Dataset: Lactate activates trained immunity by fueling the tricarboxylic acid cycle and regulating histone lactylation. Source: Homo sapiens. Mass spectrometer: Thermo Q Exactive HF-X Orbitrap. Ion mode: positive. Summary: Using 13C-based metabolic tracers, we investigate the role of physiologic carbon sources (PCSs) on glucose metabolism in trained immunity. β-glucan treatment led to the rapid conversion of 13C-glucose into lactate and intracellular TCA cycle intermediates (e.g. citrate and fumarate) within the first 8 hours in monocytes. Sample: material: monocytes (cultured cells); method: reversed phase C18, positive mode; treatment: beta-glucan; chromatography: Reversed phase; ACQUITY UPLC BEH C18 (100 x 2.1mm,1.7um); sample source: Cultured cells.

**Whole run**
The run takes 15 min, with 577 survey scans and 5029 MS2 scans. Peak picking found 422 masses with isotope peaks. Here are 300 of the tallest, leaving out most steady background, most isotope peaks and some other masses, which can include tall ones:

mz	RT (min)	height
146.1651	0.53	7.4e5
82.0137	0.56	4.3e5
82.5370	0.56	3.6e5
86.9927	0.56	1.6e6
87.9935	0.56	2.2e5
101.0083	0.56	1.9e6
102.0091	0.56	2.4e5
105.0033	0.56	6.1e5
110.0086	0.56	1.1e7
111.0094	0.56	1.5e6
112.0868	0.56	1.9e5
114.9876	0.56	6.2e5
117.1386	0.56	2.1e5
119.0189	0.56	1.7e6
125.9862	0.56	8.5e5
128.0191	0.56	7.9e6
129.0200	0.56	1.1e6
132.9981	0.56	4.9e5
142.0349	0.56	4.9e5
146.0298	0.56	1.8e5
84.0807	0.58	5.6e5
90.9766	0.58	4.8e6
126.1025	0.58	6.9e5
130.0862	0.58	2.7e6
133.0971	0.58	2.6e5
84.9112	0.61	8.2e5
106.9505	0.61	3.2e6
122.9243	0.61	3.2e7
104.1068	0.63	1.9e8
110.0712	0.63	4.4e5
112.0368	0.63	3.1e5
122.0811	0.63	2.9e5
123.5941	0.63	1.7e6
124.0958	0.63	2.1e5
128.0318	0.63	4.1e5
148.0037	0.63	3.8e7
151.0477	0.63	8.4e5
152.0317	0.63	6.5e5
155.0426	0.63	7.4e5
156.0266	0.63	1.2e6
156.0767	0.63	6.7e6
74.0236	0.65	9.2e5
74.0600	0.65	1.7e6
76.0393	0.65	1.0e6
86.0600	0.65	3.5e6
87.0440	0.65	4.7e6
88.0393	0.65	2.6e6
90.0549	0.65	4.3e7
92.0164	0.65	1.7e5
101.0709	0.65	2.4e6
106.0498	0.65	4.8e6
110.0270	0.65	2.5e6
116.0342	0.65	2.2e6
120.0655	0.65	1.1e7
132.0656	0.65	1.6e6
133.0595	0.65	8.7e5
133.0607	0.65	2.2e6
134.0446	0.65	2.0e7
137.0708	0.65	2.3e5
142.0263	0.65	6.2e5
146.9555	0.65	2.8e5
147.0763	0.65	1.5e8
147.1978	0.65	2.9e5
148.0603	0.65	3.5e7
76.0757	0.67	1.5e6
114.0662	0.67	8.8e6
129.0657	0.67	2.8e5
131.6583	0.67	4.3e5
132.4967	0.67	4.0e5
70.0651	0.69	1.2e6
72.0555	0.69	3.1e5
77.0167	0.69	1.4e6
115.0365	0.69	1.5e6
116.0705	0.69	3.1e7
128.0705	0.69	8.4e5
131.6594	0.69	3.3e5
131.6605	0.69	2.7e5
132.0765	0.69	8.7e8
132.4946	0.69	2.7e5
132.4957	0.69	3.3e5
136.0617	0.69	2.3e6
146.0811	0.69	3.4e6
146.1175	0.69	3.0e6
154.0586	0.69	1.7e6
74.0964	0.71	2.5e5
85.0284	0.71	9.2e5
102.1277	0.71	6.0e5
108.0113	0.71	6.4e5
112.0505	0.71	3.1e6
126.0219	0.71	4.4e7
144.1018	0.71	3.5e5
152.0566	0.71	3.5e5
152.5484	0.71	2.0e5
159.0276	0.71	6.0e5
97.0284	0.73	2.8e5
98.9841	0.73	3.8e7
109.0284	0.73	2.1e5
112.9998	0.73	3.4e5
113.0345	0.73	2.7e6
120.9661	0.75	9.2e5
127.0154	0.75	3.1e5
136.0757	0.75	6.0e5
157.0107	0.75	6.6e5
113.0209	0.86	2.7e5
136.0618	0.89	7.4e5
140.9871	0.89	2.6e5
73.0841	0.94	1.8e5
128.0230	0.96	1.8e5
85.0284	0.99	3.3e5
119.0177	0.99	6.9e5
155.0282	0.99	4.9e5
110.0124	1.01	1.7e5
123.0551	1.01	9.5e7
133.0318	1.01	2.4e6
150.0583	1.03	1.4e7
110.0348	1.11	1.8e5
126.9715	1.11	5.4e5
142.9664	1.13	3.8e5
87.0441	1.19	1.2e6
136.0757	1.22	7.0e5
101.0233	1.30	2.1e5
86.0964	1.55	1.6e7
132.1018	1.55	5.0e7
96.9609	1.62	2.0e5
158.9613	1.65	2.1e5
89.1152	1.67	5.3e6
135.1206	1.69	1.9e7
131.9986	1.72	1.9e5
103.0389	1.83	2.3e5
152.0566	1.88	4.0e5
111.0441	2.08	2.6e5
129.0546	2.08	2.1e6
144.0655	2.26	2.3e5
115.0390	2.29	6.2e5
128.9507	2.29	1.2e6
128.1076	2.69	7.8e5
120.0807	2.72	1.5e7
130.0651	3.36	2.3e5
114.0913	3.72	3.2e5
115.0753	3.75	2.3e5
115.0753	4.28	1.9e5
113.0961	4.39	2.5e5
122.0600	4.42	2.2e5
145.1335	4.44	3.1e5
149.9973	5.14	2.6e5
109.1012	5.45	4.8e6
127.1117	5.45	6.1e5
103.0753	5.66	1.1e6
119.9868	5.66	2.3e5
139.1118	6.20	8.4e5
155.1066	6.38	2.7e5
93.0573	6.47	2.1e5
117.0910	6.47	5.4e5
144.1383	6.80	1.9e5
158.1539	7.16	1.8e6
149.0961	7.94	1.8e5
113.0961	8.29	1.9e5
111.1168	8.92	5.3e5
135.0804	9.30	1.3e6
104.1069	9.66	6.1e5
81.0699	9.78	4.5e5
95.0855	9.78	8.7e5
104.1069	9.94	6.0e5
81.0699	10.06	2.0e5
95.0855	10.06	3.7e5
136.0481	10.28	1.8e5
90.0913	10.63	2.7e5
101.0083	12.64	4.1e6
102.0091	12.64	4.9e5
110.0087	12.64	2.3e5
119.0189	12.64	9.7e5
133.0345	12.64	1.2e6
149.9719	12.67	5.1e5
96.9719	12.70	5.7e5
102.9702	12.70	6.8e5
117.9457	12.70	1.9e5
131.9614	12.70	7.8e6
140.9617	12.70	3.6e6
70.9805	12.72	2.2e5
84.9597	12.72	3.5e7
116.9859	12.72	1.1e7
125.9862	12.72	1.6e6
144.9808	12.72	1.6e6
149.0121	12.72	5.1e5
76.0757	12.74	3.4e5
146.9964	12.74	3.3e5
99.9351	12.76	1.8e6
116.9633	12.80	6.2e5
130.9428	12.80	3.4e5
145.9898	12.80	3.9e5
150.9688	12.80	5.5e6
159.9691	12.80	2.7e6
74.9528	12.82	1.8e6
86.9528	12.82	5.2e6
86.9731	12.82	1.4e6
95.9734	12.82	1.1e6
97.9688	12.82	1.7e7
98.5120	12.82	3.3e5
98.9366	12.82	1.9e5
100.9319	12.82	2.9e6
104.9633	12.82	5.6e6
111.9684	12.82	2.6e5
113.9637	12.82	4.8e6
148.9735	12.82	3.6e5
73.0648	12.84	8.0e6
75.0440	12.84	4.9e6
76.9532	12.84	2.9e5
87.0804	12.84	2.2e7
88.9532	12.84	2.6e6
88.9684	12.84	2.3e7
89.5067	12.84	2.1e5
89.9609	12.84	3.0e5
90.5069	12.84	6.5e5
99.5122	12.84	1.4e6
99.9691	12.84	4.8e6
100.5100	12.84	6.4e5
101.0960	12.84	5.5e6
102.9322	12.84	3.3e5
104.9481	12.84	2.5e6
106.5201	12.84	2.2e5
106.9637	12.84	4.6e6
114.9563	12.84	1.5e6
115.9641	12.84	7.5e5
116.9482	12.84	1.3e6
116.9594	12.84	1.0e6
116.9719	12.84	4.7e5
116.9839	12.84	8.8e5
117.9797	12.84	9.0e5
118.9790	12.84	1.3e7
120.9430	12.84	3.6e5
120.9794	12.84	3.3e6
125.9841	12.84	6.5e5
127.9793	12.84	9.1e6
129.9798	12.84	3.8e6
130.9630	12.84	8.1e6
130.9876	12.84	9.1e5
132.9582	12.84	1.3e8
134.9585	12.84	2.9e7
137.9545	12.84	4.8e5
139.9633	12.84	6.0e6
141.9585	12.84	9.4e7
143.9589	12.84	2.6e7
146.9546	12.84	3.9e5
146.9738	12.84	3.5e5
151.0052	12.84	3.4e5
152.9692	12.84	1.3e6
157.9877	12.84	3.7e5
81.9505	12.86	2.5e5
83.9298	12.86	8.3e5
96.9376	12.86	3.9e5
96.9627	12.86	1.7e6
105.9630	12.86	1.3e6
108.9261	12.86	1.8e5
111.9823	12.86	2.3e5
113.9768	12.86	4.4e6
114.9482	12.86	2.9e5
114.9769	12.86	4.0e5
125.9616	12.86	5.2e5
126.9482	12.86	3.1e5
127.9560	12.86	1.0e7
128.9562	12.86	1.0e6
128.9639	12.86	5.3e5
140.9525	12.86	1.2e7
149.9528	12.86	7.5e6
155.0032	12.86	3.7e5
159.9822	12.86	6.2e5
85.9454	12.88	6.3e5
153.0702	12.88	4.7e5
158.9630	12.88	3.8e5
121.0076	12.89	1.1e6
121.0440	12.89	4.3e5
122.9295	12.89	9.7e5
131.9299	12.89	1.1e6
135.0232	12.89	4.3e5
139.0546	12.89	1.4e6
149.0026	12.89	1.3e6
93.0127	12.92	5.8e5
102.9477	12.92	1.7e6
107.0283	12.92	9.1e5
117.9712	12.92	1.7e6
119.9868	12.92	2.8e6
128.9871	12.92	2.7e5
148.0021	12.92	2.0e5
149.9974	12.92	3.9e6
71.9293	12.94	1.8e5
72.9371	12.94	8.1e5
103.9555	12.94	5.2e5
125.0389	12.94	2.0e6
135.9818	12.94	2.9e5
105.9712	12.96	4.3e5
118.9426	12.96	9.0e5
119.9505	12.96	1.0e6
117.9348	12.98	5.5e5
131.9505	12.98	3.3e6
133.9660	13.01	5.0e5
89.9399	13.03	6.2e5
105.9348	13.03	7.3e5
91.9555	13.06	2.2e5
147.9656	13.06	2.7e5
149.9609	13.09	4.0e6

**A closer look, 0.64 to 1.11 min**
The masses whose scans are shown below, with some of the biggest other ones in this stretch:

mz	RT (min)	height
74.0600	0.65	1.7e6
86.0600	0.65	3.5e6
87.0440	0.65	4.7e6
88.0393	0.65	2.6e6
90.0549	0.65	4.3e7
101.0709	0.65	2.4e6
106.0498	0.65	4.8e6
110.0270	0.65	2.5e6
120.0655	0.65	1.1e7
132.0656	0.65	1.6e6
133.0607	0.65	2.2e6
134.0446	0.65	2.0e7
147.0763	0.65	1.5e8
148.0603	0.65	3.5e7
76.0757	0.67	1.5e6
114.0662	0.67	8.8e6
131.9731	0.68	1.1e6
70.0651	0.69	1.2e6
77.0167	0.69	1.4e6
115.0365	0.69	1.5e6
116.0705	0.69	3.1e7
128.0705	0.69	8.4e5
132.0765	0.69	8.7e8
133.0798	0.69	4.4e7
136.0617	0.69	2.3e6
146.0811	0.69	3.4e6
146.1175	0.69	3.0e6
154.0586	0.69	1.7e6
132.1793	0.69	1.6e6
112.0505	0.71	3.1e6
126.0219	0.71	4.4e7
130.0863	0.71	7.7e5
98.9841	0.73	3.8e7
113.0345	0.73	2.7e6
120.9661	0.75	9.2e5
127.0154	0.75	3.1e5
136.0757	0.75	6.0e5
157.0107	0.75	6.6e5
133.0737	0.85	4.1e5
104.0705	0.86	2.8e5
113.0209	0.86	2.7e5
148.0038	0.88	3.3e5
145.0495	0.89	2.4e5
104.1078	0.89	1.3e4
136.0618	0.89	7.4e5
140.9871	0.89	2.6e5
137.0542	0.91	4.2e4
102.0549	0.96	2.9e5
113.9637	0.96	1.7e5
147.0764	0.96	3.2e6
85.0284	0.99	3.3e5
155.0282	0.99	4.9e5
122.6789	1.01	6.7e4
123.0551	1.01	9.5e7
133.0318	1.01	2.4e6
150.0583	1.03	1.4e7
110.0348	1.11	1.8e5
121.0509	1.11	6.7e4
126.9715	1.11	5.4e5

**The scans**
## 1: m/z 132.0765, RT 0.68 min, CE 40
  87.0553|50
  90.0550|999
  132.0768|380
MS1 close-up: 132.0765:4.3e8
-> Likely Creatine, CN(CC(=O)O)C(=N)N (C4H9N3O2, [M+H]+).
Possible structures for C4H9N3O2 [M+H]+ (probability): Creatine, CN(CC(=O)O)C(=N)N, p=0.86; none of these, p=0.14

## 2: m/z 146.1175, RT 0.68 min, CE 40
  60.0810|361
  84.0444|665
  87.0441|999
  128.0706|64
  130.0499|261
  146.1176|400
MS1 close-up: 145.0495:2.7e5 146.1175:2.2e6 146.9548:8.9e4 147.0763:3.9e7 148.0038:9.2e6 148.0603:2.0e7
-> Ion formula C7H16NO2+; adduct and structure open.

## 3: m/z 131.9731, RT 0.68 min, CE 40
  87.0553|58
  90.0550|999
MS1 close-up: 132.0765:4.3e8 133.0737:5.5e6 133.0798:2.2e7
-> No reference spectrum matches. Formula: undetermined. The spectrum may be mixed.

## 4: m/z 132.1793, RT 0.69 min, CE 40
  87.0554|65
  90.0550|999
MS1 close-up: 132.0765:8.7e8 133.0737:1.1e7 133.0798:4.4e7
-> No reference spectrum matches. Formula: undetermined. The spectrum may be mixed.

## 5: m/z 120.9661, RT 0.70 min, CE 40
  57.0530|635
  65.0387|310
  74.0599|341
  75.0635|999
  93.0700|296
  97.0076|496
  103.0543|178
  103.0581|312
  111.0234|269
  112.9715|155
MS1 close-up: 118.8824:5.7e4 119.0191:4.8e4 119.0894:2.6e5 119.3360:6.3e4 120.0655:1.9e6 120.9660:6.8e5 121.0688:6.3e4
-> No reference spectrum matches. Formula: undetermined.

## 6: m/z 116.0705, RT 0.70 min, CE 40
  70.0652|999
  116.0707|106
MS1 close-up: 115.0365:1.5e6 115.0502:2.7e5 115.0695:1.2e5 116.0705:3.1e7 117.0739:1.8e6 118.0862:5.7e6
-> Likely Proline, O=C(O)C1CCCN1 (C5H9NO2, [M+H]+). This scan alone may not settle the call.
Possible structures for C5H9NO2 [M+H]+ (probability): Proline, O=C(O)C1CCCN1, p=0.73; none of these, p=0.27

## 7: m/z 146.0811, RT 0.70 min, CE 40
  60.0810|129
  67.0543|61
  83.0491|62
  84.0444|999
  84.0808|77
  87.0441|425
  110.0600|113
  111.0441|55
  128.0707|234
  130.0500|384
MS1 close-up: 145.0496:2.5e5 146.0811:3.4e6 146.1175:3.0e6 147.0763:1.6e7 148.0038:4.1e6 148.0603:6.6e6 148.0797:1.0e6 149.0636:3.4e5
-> Ion formula C6H12NO3+; adduct and structure open.

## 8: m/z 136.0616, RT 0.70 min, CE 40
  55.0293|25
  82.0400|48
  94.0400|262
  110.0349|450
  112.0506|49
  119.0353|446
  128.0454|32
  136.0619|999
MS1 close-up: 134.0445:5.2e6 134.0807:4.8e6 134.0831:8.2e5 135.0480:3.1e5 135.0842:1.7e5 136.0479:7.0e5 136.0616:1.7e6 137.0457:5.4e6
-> Ion formula C5H6N5+; adduct and structure open.

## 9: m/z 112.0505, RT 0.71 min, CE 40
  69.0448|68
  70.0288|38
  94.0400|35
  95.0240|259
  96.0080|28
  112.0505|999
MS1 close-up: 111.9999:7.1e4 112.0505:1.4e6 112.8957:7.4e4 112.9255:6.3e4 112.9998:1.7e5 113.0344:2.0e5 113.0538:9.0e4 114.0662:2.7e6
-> [M+H]+ of Cytosine (C4H5N3O); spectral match. N=c1ccnc(O)[nH]1

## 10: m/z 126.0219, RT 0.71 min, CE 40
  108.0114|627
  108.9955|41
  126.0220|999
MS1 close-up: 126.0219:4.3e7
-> C2H8NO3S+; most likely C2H7NO3S as [M+H]+. No structure assigned.
Possible structures for C2H7NO3S [M+H]+ (probability): Taurine, NCCS(=O)(=O)O, p=0.21; none of these, p=0.79

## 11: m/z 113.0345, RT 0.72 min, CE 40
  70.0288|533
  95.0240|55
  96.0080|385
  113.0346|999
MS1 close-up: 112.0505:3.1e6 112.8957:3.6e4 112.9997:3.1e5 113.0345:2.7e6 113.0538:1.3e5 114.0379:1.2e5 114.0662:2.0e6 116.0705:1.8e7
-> Likely Uracil, O=c1cc[nH]c(=O)[nH]1 (C4H4N2O2, [M+H]+).
Possible structures for C4H4N2O2 [M+H]+ (probability): Uracil, O=c1cc[nH]c(=O)[nH]1, p=0.81; none of these, p=0.19

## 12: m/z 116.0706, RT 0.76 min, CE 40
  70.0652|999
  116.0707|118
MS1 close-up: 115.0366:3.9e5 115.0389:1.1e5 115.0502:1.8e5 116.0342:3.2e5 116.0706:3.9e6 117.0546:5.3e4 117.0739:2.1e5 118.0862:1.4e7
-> Likely Proline, O=C(O)C1CCCN1 (C5H9NO2, [M+H]+). Likely class: Carboxylic acids and derivatives.
Possible structures for C5H9NO2 [M+H]+ (probability): Proline, O=C(O)C1CCCN1, p=0.78; none of these, p=0.22

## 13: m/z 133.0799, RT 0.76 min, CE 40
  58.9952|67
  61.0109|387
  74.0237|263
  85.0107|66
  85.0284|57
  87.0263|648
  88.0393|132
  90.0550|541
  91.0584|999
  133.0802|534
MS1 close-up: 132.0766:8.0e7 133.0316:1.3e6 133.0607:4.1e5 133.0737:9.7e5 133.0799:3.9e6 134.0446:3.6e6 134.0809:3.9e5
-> Ion formula C4H10N3O2+; adduct and structure open. The selected precursor is its M+1 isotope peak.

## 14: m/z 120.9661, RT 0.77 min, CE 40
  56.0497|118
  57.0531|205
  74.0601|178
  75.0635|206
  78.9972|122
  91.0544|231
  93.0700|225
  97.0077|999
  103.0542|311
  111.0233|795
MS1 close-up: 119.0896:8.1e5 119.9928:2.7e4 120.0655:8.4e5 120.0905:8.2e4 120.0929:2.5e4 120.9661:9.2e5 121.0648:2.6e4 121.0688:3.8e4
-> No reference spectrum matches. Formula: undetermined.

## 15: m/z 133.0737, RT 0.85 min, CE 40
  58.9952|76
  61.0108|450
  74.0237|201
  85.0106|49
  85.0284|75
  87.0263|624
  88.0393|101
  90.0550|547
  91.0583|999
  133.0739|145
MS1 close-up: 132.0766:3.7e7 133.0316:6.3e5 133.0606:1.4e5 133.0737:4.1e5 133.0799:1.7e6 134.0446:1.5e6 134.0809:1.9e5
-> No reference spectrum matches. Formula: undetermined. The spectrum may be mixed.

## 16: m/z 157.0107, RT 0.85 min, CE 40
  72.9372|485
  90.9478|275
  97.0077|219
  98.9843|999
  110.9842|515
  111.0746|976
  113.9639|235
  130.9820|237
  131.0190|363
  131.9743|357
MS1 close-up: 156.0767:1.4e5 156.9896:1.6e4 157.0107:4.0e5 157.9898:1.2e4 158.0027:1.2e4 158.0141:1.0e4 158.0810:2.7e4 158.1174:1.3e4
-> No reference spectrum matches. Formula: undetermined.

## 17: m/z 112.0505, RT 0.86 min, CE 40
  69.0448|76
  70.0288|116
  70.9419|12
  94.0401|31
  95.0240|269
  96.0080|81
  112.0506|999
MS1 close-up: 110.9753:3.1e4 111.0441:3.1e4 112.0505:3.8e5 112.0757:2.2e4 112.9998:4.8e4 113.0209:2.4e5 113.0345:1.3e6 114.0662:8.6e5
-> Likely Cytosine, N=c1ccnc(O)[nH]1 (C4H5N3O, [M+H]+).
Possible structures for C4H5N3O [M+H]+ (probability): Cytosine, N=c1ccnc(O)[nH]1, p=0.73; Isocytosine, Nc1nc(=O)cc[nH]1, p=0.04; none of these, p=0.23

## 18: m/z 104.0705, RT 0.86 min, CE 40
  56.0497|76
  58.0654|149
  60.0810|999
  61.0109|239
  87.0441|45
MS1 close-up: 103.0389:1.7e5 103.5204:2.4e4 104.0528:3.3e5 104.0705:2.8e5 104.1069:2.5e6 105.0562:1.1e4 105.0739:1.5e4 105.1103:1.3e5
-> Tentatively gamma-Aminobutyric acid, NCCCC(=O)O (C4H9NO2, [M+H]+). Likely class: Carboxylic acids and derivatives. The spectrum may be mixed.
Possible structures for C4H9NO2 [M+H]+ (probability): gamma-Aminobutyric acid, NCCCC(=O)O, p=0.59; none of these, p=0.41

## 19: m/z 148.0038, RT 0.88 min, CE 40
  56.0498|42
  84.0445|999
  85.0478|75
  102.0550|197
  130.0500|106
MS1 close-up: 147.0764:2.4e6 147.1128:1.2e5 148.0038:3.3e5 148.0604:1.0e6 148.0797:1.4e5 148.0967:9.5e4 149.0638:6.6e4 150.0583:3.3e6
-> Ion formula C2H7NNaO3S+; adduct and structure open. Another ion of the same compound would help confirm this. Some main peaks are unassigned, so the spectrum may be mixed. The spectrum may be mixed.

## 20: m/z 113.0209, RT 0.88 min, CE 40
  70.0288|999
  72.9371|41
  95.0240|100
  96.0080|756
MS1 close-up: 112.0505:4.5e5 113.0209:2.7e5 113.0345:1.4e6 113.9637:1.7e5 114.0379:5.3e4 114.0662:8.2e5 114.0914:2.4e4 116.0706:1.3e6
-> Ion formula probably C3H6NaO3+. The spectrum may be mixed.

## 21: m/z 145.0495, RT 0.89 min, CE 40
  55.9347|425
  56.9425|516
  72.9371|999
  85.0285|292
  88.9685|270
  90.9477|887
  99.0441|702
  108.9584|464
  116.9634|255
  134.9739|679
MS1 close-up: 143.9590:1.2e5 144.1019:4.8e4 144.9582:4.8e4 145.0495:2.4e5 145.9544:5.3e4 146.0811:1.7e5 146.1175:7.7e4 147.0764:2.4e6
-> Ion formula C6H9O4+; adduct and structure open. Some main peaks are unassigned, so the spectrum may be mixed.

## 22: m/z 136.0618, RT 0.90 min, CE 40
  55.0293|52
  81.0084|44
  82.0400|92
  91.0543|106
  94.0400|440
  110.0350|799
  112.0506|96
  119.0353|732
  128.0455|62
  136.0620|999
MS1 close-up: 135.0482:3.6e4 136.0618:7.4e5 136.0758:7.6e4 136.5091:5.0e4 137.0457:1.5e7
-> Ion formula C5H6N5+; adduct and structure open.

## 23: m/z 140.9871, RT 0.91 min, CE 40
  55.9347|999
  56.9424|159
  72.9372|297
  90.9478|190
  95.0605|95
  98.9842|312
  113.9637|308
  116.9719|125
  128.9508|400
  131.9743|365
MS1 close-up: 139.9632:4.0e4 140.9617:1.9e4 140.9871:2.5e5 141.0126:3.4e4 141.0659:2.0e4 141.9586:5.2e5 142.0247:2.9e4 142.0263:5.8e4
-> Reads as inorganic or metal-containing ion.

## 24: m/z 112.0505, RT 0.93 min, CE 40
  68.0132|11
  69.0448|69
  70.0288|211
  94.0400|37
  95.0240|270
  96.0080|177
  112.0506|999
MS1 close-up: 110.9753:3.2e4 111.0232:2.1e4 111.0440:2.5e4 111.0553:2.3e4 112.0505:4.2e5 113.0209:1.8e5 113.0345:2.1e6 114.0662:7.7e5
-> Likely Cytosine, N=c1ccnc(O)[nH]1 (C4H5N3O, [M+H]+).
Possible structures for C4H5N3O [M+H]+ (probability): Cytosine, N=c1ccnc(O)[nH]1, p=0.73; Isocytosine, Nc1nc(=O)cc[nH]1, p=0.04; none of these, p=0.23

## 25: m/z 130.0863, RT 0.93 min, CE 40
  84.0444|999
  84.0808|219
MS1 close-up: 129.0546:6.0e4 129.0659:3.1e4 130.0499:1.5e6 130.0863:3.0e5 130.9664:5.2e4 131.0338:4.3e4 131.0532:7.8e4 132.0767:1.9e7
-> Tentatively Pipecolic acid, O=C(O)C1CCCCN1 (C6H11NO2, [M+H]+). The spectrum may be mixed.
Possible structures for C6H11NO2 [M+H]+ (probability): Pipecolic acid, O=C(O)C1CCCCN1, p=0.68; none of these, p=0.32

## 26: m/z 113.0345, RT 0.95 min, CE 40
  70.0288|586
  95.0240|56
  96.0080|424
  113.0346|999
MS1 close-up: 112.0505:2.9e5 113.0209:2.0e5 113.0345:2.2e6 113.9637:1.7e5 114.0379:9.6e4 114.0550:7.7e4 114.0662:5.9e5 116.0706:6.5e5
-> Likely Uracil, O=c1cc[nH]c(=O)[nH]1 (C4H4N2O2, [M+H]+). Likely class: Diazines.
Possible structures for C4H4N2O2 [M+H]+ (probability): Uracil, O=c1cc[nH]c(=O)[nH]1, p=0.79; none of these, p=0.21

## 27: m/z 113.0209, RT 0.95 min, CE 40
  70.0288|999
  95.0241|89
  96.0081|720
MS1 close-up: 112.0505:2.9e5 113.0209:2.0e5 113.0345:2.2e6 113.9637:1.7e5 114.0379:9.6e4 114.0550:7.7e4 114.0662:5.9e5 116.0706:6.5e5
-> Ion formula probably C3H6NaO3+. The spectrum may be mixed.

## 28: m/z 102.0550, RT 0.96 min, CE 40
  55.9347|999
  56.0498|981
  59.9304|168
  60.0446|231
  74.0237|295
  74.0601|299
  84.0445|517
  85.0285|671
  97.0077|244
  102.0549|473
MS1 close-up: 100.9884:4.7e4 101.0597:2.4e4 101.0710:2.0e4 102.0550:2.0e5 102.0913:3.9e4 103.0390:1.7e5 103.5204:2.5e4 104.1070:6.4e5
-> Ion formula C4H8NO2+; adduct and structure open. Possibly formed in the source.

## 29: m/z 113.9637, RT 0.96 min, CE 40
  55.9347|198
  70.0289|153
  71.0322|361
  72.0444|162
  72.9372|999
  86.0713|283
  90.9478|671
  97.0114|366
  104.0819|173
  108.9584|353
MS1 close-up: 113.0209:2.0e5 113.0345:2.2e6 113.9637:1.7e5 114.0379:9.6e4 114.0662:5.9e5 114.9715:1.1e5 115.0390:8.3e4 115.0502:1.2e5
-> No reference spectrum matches. Formula: undetermined. The spectrum may be mixed.

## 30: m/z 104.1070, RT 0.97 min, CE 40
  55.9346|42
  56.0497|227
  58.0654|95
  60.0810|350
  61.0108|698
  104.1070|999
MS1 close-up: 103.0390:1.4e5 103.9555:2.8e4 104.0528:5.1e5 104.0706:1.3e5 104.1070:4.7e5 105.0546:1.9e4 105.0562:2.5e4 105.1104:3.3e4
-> Ion formula C5H14NO+; adduct and structure open. The spectrum may be mixed.

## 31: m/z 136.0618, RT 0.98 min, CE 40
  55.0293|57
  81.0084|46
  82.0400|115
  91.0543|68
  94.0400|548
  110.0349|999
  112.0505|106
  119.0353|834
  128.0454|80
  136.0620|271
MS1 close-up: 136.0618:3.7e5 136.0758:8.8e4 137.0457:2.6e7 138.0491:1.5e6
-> Ion formula C5H6N5+; adduct and structure open.

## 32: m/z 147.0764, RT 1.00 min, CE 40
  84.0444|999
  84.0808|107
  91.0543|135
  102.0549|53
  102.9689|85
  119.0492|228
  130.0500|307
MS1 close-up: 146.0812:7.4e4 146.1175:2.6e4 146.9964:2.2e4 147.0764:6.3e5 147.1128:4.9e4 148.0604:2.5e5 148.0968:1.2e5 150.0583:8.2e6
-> Likely Glutamine, NC(=O)CCC(N)C(=O)O (C5H10N2O3, [M+H]+).
Possible structures for C5H10N2O3 [M+H]+ (probability): Glutamine, NC(=O)CCC(N)C(=O)O, p=0.90; none of these, p=0.10

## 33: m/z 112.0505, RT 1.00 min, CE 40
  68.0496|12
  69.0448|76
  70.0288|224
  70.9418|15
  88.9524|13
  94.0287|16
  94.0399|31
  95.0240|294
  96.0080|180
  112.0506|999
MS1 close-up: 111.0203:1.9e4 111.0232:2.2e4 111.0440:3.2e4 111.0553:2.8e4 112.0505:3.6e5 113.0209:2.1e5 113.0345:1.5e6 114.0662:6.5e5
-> Likely Cytosine, N=c1ccnc(O)[nH]1 (C4H5N3O, [M+H]+).
Possible structures for C4H5N3O [M+H]+ (probability): Cytosine, N=c1ccnc(O)[nH]1, p=0.73; Isocytosine, Nc1nc(=O)cc[nH]1, p=0.04; none of these, p=0.23

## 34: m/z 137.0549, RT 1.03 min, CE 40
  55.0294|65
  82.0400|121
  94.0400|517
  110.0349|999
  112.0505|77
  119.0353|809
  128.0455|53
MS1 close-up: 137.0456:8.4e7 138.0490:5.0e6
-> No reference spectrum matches. Formula: undetermined. The spectrum may be mixed.

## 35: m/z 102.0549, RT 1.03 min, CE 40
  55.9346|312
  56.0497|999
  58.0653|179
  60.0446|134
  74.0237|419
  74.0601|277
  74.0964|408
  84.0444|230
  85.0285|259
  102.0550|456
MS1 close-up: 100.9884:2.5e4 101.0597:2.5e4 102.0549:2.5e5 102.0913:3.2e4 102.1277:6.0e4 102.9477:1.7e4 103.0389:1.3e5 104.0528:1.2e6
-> Ion formula C4H8NO2+; adduct and structure open. Possibly formed in the source.

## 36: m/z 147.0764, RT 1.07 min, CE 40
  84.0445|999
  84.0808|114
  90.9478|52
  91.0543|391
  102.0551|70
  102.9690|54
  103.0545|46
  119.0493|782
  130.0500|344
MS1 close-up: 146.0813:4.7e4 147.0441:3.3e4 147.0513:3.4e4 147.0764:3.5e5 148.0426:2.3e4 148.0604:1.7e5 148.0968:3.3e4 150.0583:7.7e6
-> C5H10N2O3, seen as [M+H]+; assigned to Glutamine, NC(=O)CCC(N)C(=O)O.
Possible structures for C5H10N2O3 [M+H]+ (probability): Glutamine, NC(=O)CCC(N)C(=O)O, p=0.93; none of these, p=0.07

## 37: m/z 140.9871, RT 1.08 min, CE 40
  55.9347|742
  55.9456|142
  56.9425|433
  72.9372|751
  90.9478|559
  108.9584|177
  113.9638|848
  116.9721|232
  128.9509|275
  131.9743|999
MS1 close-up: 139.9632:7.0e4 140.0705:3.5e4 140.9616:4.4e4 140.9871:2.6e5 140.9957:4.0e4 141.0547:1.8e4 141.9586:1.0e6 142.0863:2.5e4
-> Reads as inorganic or metal-containing ion.

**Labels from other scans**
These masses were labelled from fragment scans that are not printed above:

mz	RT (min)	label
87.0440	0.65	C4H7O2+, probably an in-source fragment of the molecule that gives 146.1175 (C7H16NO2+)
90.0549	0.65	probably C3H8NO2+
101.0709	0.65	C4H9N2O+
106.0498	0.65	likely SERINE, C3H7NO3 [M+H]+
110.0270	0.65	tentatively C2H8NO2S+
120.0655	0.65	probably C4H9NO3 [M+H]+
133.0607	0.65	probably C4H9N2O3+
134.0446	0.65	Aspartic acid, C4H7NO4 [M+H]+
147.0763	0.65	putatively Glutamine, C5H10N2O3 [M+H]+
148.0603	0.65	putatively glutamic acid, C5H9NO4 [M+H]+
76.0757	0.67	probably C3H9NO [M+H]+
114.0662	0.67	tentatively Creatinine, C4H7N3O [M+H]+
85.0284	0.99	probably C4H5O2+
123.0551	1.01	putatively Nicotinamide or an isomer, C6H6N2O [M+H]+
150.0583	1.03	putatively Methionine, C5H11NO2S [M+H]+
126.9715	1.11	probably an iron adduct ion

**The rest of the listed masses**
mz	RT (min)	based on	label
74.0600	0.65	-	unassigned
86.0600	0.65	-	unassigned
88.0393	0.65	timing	probably [M+H-H2O]+ of the molecule that gives 106.0498 (likely SERINE)
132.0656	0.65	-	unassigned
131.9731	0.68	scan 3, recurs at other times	unassigned (perhaps background, or a peak's tail)
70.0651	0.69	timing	probably an in-source fragment of the molecule that gives 116.0705 (likely Proline)
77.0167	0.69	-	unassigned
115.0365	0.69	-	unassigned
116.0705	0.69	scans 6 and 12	likely Proline, C5H9NO2 [M+H]+
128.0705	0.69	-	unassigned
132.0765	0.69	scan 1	likely Creatine, C4H9N3O2 [M+H]+
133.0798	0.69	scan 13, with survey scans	probably an isotope peak of 132.0765
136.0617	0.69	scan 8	C5H6N5+
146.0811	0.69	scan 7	C6H12NO3+
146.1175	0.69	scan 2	C7H16NO2+
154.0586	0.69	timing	probably [M+Na]+ of the molecule that gives 132.0765 (likely Creatine)
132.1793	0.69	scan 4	unassigned
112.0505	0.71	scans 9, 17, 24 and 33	putatively Cytosine, C4H5N3O [M+H]+
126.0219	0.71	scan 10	probably C2H7NO3S [M+H]+
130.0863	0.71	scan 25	tentatively Pipecolic acid, C6H11NO2 [M+H]+ (the spectrum may be mixed)
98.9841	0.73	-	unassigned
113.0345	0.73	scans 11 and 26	likely Uracil, C4H4N2O2 [M+H]+
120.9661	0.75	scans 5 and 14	unassigned
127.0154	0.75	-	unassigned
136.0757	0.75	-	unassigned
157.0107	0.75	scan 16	unassigned
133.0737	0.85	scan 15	unassigned
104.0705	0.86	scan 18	tentatively gamma-Aminobutyric acid, C4H9NO2 [M+H]+ (the spectrum may be mixed)
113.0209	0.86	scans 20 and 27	tentatively C3H6NaO3+ (the spectrum may be mixed)
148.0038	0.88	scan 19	probably C2H7NNaO3S+ (the spectrum may be mixed)
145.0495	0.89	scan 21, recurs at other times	probably C6H9O4+ (the spectrum may be mixed) (perhaps background, or a peak's tail)
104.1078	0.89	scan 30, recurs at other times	probably C5H14NO+ (the spectrum may be mixed) (perhaps background, or a peak's tail)
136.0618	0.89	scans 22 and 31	C5H6N5+
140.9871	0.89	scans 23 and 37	probably an inorganic or metal-containing ion
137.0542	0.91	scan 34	unassigned
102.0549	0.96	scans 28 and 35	C4H8NO2+
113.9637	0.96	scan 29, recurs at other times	unassigned (perhaps background, or a peak's tail)
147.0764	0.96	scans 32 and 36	likely Glutamine, C5H10N2O3 [M+H]+
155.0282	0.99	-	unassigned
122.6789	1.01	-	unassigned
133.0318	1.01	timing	probably [M+H-NH3]+ of the molecule that gives 150.0583 (putatively Methionine)
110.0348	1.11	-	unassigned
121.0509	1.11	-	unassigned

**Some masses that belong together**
- At 0.65 min, 2 masses probably come from one molecule, likely SERINE (C3H7NO3): 106.0498 [M+H]+ and 88.0393 [M+H-H2O]+.
- At 0.69 min, 2 masses probably come from one molecule, likely Creatine (C4H9N3O2): 132.0765 [M+H]+ and 154.0586 [M+Na]+.
- At 0.69 min, 2 masses probably come from one molecule, likely Proline (C5H9NO2): 116.0705 [M+H]+ and 70.0651 fragment.
- At 1.03 min, 2 masses probably come from one molecule, putatively Methionine (C5H11NO2S): 150.0583 [M+H]+ and 133.0318 [M+H-NH3]+.